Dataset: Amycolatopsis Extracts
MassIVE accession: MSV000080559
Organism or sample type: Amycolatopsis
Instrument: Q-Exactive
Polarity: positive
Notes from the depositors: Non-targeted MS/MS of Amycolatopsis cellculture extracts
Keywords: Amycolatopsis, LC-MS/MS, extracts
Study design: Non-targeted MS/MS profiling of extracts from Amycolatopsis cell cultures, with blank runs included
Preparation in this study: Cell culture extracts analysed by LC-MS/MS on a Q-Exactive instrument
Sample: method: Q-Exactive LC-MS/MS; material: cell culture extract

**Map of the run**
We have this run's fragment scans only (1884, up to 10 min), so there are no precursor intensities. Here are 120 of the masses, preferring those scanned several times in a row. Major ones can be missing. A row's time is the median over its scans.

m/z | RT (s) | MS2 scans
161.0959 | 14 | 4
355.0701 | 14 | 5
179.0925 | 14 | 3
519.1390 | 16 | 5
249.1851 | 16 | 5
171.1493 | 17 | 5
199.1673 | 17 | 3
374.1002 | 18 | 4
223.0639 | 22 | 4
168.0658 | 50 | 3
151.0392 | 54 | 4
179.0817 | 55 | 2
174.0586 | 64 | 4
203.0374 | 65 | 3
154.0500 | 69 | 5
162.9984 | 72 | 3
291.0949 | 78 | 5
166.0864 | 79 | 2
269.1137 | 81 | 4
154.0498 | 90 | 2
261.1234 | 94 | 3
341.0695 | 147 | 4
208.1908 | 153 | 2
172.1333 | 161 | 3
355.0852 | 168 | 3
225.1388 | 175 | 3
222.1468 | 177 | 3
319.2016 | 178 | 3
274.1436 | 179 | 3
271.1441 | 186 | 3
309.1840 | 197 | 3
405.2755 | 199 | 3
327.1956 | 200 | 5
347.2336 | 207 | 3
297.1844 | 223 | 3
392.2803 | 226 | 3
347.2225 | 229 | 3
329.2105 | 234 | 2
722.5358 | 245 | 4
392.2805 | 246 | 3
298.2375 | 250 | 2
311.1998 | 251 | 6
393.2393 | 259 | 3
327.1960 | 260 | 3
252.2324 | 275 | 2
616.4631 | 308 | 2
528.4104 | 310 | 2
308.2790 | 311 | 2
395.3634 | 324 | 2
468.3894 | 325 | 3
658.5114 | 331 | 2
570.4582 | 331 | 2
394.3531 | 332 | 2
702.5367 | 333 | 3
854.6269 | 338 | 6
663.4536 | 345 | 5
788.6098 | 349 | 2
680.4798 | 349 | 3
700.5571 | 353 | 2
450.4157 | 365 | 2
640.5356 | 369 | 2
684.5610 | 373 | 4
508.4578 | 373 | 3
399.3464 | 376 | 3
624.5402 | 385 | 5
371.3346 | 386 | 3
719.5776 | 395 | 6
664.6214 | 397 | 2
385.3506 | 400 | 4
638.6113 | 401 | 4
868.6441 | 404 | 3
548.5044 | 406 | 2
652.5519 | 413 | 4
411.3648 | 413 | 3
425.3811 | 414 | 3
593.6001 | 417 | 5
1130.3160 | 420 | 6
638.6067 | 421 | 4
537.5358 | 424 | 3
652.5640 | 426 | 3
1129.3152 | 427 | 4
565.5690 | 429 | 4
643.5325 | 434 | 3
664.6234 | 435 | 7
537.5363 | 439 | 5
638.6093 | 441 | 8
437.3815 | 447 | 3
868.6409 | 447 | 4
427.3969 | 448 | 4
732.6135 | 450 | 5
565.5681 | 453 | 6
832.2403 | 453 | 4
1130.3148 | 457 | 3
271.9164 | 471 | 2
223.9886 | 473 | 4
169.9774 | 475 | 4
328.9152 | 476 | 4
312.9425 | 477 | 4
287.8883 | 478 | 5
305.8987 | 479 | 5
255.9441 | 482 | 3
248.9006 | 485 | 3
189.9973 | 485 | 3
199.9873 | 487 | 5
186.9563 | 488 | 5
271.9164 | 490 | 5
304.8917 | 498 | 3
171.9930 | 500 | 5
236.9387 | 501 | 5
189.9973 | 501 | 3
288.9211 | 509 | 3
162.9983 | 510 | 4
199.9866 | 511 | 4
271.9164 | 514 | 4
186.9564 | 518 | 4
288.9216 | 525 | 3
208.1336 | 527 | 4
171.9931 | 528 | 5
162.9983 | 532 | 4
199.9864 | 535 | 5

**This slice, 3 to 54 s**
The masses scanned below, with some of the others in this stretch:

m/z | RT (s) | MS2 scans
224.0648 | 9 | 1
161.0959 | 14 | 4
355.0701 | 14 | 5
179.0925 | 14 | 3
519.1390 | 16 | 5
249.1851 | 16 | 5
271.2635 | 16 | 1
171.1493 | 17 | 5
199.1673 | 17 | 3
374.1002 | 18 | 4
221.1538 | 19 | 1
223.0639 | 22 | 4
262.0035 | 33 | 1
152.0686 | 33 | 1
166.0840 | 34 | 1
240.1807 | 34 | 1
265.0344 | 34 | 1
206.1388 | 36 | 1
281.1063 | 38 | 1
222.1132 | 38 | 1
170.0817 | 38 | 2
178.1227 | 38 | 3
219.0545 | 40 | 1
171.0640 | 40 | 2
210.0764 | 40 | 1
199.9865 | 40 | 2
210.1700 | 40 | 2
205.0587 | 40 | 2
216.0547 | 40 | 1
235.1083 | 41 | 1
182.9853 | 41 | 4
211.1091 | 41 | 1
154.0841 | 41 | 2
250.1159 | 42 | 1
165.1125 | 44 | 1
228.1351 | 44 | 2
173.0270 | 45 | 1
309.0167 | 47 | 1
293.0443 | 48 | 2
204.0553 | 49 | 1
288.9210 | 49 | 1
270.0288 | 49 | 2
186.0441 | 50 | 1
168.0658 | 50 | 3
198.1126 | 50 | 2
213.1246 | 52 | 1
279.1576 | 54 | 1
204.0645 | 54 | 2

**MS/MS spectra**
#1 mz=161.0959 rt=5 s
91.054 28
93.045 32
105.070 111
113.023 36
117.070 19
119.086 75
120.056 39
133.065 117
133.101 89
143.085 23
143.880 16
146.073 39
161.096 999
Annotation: Composition C11H13O+; not identified further. Confidence 1.00.
Peak assignments:
- 161.096 precursor
- 146.073 C10H10O+•
- 143.085 C11H11+
- 133.101 C10H13+
- 133.065 C9H9O+
- 119.086 C9H11+
- 117.070 C9H9+
- 105.070 C8H9+
- 91.054 C7H7+

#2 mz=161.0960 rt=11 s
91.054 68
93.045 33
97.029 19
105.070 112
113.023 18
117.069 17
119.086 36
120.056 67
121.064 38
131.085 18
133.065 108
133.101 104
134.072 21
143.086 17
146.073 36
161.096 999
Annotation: Composition C11H13O+; not identified further. Confidence 1.00.
Peak assignments:
- 161.096 precursor
- 146.073 C10H10O+•
- 143.086 C11H11+
- 134.072 C9H10O+•
- 133.101 C10H13+
- 133.065 C9H9O+
- 131.085 C10H11+
- 121.064 C8H9O+
- 119.086 C9H11+
- 117.069 C9H9+
- 105.070 C8H9+
- 91.054 C7H7+

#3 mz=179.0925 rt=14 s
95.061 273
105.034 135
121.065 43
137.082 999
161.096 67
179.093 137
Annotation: Composition C8H11N4O+; not identified further. Confidence 1.00.
Peak assignments:
- 179.093 precursor
- 137.082 C6H9N4+
- 95.061 C5H7N2+

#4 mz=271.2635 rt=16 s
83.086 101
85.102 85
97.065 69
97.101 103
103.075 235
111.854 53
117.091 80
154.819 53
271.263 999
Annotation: C17H35O2+; most likely C17H34O2 as [M+H]+. No structure assigned. Confidence 0.92. Class: Fatty Acyls.
Peak assignments:
- 271.263 precursor
- 117.091 C6H13O2+
- 103.075 C5H11O2+
- 97.101 C7H13+
- 97.065 C6H9O+
- 85.102 C6H13+
- 83.086 C6H11+

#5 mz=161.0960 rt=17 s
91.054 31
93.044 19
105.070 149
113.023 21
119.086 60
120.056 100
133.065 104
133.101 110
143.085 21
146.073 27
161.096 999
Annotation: Composition C11H13O+; not identified further. Confidence 1.00.
Peak assignments:
- 161.096 precursor
- 146.073 C10H10O+•
- 143.085 C11H11+
- 133.101 C10H13+
- 133.065 C9H9O+
- 119.086 C9H11+
- 105.070 C8H9+
- 91.054 C7H7+

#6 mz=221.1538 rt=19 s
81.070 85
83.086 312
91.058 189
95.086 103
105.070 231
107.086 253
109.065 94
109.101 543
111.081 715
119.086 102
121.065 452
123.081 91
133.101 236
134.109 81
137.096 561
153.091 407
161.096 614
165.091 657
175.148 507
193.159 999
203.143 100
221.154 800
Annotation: Composition C14H21O2+; not identified further. Confidence 1.00.
Peak assignments:
- 221.154 precursor
- 203.143 C14H19O+
- 193.159 C13H21O+
- 175.148 C13H19+
- 165.091 C10H13O2+
- 161.096 C11H13O+
- 153.091 C9H13O2+
- 137.096 C9H13O+
- 133.101 C10H13+
- 123.081 C8H11O+
- 121.065 C8H9O+
- 119.086 C9H11+
- 111.081 C7H11O+
- 109.101 C8H13+
- 109.065 C7H9O+
- 107.086 C8H11+
- 105.070 C8H9+
- 95.086 C7H11+
- 83.086 C6H11+
- 81.070 C6H9+

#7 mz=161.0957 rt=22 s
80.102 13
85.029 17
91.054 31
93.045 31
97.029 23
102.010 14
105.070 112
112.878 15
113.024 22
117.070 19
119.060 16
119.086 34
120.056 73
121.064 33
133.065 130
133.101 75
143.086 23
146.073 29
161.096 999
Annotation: Composition C11H13O+; not identified further. Confidence 1.00.
Peak assignments:
- 161.096 precursor
- 146.073 C10H10O+•
- 143.086 C11H11+
- 133.101 C10H13+
- 133.065 C9H9O+
- 121.064 C8H9O+
- 119.086 C9H11+
- 117.070 C9H9+
- 105.070 C8H9+
- 91.054 C7H7+

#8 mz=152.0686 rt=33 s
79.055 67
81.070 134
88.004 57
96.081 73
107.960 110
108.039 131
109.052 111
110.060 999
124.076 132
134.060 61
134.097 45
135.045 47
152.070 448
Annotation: Fragments with one fitting formula: 96.081 C6H10N+, 81.070 C6H9+. Formula: undetermined. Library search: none.

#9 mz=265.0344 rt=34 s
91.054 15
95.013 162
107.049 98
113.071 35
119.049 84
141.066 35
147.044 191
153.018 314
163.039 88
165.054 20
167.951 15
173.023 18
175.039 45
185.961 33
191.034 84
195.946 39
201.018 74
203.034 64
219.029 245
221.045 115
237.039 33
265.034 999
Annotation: Composition C12H9O7+; not identified further. Confidence 0.99.
Peak assignments:
- 265.034 precursor
- 237.039 C11H9O6+
- 221.045 C11H9O5+
- 219.029 C11H7O5+
- 203.034 C11H7O4+
- 191.034 C10H7O4+
- 175.039 C10H7O3+
- 165.054 C9H9O3+
- 163.039 C9H7O3+
- 153.018 C7H5O4+
- 147.044 C9H7O2+
- 119.049 C8H7O+
- 95.013 C5H3O2+

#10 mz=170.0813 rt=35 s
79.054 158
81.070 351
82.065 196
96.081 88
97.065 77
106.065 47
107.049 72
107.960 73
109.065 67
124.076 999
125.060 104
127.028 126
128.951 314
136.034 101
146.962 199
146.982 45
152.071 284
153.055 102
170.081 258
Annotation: Composition C8H12NO3+; not identified further. Confidence 0.98.
Peak assignments:
- 170.081 precursor
- 153.055 C8H9O3+
- 152.071 C8H10NO2+
- 125.060 C7H9O2+
- 124.076 C7H10NO+
- 109.065 C7H9O+
- 107.049 C7H7O+
- 106.065 C7H8N+
- 97.065 C6H9O+
- 96.081 C6H10N+
- 82.065 C5H8N+
- 81.070 C6H9+
- 79.054 C6H7+

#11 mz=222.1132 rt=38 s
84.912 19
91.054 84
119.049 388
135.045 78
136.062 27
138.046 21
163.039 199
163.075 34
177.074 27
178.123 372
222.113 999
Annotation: Composition C12H16NO3+; not identified further. Confidence 1.00.
Peak assignments:
- 222.113 precursor
- 178.123 C11H16NO+
- 163.075 C10H11O2+
- 163.039 C9H7O3+
- 135.045 C8H7O2+
- 119.049 C8H7O+
- 91.054 C7H7+

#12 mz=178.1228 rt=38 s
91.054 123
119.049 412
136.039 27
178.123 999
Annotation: Composition C11H16NO+; not identified further. Confidence 1.00.
Peak assignments:
- 178.123 precursor
- 119.049 C8H7O+
- 91.054 C7H7+
Possible structures for C11H16NO [M]+ (probability):
- trimethyl(phenacyl)azanium, C[N+](C)(C)CC(=O)c1ccccc1: 0.15
- none of these: 0.85

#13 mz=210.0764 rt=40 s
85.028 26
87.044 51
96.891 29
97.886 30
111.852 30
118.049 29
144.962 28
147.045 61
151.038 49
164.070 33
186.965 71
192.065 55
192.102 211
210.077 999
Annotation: C10H12NO4+; most likely C10H11NO4 as [M+H]+. No structure assigned.

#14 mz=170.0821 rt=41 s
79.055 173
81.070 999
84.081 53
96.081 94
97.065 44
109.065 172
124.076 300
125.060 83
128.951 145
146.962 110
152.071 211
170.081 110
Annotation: Composition C8H12NO3+; not identified further. Confidence 0.98.
Peak assignments:
- 170.081 precursor
- 152.071 C8H10NO2+
- 125.060 C7H9O2+
- 124.076 C7H10NO+
- 109.065 C7H9O+
- 97.065 C6H9O+
- 96.081 C6H10N+
- 84.081 C5H10N+
- 81.070 C6H9+
- 79.055 C6H7+

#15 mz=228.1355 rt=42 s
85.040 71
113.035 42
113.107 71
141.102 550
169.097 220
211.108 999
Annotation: C10H18N3O3+; most likely C10H17N3O3 as [M+H]+. No structure assigned. Confidence 0.90. Class: Carboxylic acids and derivatives.
Peak assignments:
- 211.108 C10H15N2O3+
- 169.097 C8H13N2O2+
- 141.102 C7H13N2O+
- 113.107 C6H13N2+
- 113.035 C4H5N2O2+
- 85.040 C3H5N2O+
Possible structures for C10H17N3O3 [M+H]+ (probability):
- Cordycedipeptide A, CCC(C)C1NC(=O)C(CC(N)=O)NC1=O: 0.39
- CC(C)CC1NC(=O)C(CC(N)=O)NC1=O: 0.20
- none of these: 0.41

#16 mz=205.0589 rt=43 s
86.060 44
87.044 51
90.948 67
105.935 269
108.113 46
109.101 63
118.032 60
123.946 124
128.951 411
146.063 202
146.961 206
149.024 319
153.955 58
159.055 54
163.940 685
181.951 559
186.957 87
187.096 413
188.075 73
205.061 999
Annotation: Fragments with one fitting formula: 87.044 C4H7O2+, 86.060 C4H8NO+. Formula: undetermined. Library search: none.

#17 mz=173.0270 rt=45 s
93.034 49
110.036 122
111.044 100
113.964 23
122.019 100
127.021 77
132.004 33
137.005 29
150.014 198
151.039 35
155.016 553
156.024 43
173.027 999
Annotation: C7H9O3S+; most likely C7H8O3S as [M+H]+. No structure assigned. Confidence 0.92.
Peak assignments:
- 173.027 precursor
- 155.016 C7H7O2S+
- 137.005 C7H5OS+
- 127.021 C6H7OS+
- 111.044 C6H7O2+
- 110.036 C6H6O2+•
- 93.034 C6H5O+

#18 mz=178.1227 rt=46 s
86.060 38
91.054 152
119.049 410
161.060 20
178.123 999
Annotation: Composition C11H16NO+; not identified further. Confidence 1.00.
Peak assignments:
- 178.123 precursor
- 119.049 C8H7O+
- 91.054 C7H7+
- 86.060 C4H8NO+
Possible structures for C11H16NO [M]+ (probability):
- trimethyl(phenacyl)azanium, C[N+](C)(C)CC(=O)c1ccccc1: 0.31
- none of these: 0.69

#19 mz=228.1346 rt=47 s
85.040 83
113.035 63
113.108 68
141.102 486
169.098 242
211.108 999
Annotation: C10H18N3O3+; most likely C10H17N3O3 as [M+H]+. No structure assigned. Confidence 0.89.
Peak assignments:
- 211.108 C10H15N2O3+
- 169.098 C8H13N2O2+
- 141.102 C7H13N2O+
- 113.108 C6H13N2+
- 113.035 C4H5N2O2+
- 85.040 C3H5N2O+
Possible structures for C10H17N3O3 [M+H]+ (probability):
- Cordycedipeptide A, CCC(C)C1NC(=O)C(CC(N)=O)NC1=O: 0.39
- CC(C)CC1NC(=O)C(CC(N)=O)NC1=O: 0.20
- none of these: 0.41

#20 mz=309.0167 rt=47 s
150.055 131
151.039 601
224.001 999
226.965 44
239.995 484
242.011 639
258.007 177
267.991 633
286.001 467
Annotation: Ranked ion formulas (unconfirmed): C12H9N2O6S+, score 0.35. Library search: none.

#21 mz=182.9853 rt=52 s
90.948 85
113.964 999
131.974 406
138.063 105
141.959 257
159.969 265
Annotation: Reads as inorganic or metal-containing ion. Confidence 0.80.

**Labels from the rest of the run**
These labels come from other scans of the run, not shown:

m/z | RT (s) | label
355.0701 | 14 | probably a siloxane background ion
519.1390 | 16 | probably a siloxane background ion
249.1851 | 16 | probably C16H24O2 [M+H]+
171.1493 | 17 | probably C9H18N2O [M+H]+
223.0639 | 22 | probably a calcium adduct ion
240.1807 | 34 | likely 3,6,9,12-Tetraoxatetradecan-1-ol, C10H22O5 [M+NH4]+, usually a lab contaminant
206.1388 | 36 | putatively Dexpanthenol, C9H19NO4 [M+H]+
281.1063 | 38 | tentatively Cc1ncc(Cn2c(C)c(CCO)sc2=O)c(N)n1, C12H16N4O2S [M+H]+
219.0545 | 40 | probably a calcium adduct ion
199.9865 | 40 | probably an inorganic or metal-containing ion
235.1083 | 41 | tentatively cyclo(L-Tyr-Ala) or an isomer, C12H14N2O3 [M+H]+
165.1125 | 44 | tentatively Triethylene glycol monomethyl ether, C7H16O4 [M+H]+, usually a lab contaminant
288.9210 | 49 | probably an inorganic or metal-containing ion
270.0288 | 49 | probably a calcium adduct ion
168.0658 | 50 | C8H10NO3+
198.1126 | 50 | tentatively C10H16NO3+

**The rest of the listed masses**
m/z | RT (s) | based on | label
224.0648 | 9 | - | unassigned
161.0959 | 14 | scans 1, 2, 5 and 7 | C11H13O+
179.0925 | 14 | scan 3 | C8H11N4O+
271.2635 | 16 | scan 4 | probably C17H34O2 [M+H]+
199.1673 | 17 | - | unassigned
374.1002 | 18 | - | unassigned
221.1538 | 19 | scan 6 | C14H21O2+
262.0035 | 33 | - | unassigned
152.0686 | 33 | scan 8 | unassigned
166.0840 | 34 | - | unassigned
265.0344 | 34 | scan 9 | C12H9O7+
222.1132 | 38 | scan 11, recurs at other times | C12H16NO3+ (perhaps background, or a peak's tail)
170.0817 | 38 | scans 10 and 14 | C8H12NO3+
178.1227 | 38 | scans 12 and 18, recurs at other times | C11H16NO+ (perhaps background, or a peak's tail)
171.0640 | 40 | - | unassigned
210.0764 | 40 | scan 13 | probably C10H11NO4 [M+H]+
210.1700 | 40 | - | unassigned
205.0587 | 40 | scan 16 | unassigned
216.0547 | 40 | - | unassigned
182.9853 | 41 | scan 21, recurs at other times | probably an inorganic or metal-containing ion (perhaps background, or a peak's tail)
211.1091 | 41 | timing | probably [M+H-NH3]+ of the molecule that gives 228.1351 (C10H17N3O3)
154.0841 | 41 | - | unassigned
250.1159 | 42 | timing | probably [M+Na]+ of the molecule that gives 228.1351 (C10H17N3O3)
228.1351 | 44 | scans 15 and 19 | probably C10H17N3O3 [M+H]+
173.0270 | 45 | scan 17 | probably C7H8O3S [M+H]+
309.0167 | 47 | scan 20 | unassigned
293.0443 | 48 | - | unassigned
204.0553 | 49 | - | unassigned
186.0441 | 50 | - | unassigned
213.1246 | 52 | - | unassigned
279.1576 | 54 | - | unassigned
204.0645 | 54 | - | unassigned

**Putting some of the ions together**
- At 44 s, 3 masses probably come from one molecule, C10H17N3O3: 228.1351 [M+H]+, 250.1159 [M+Na]+ and 211.1091 [M+H-NH3]+.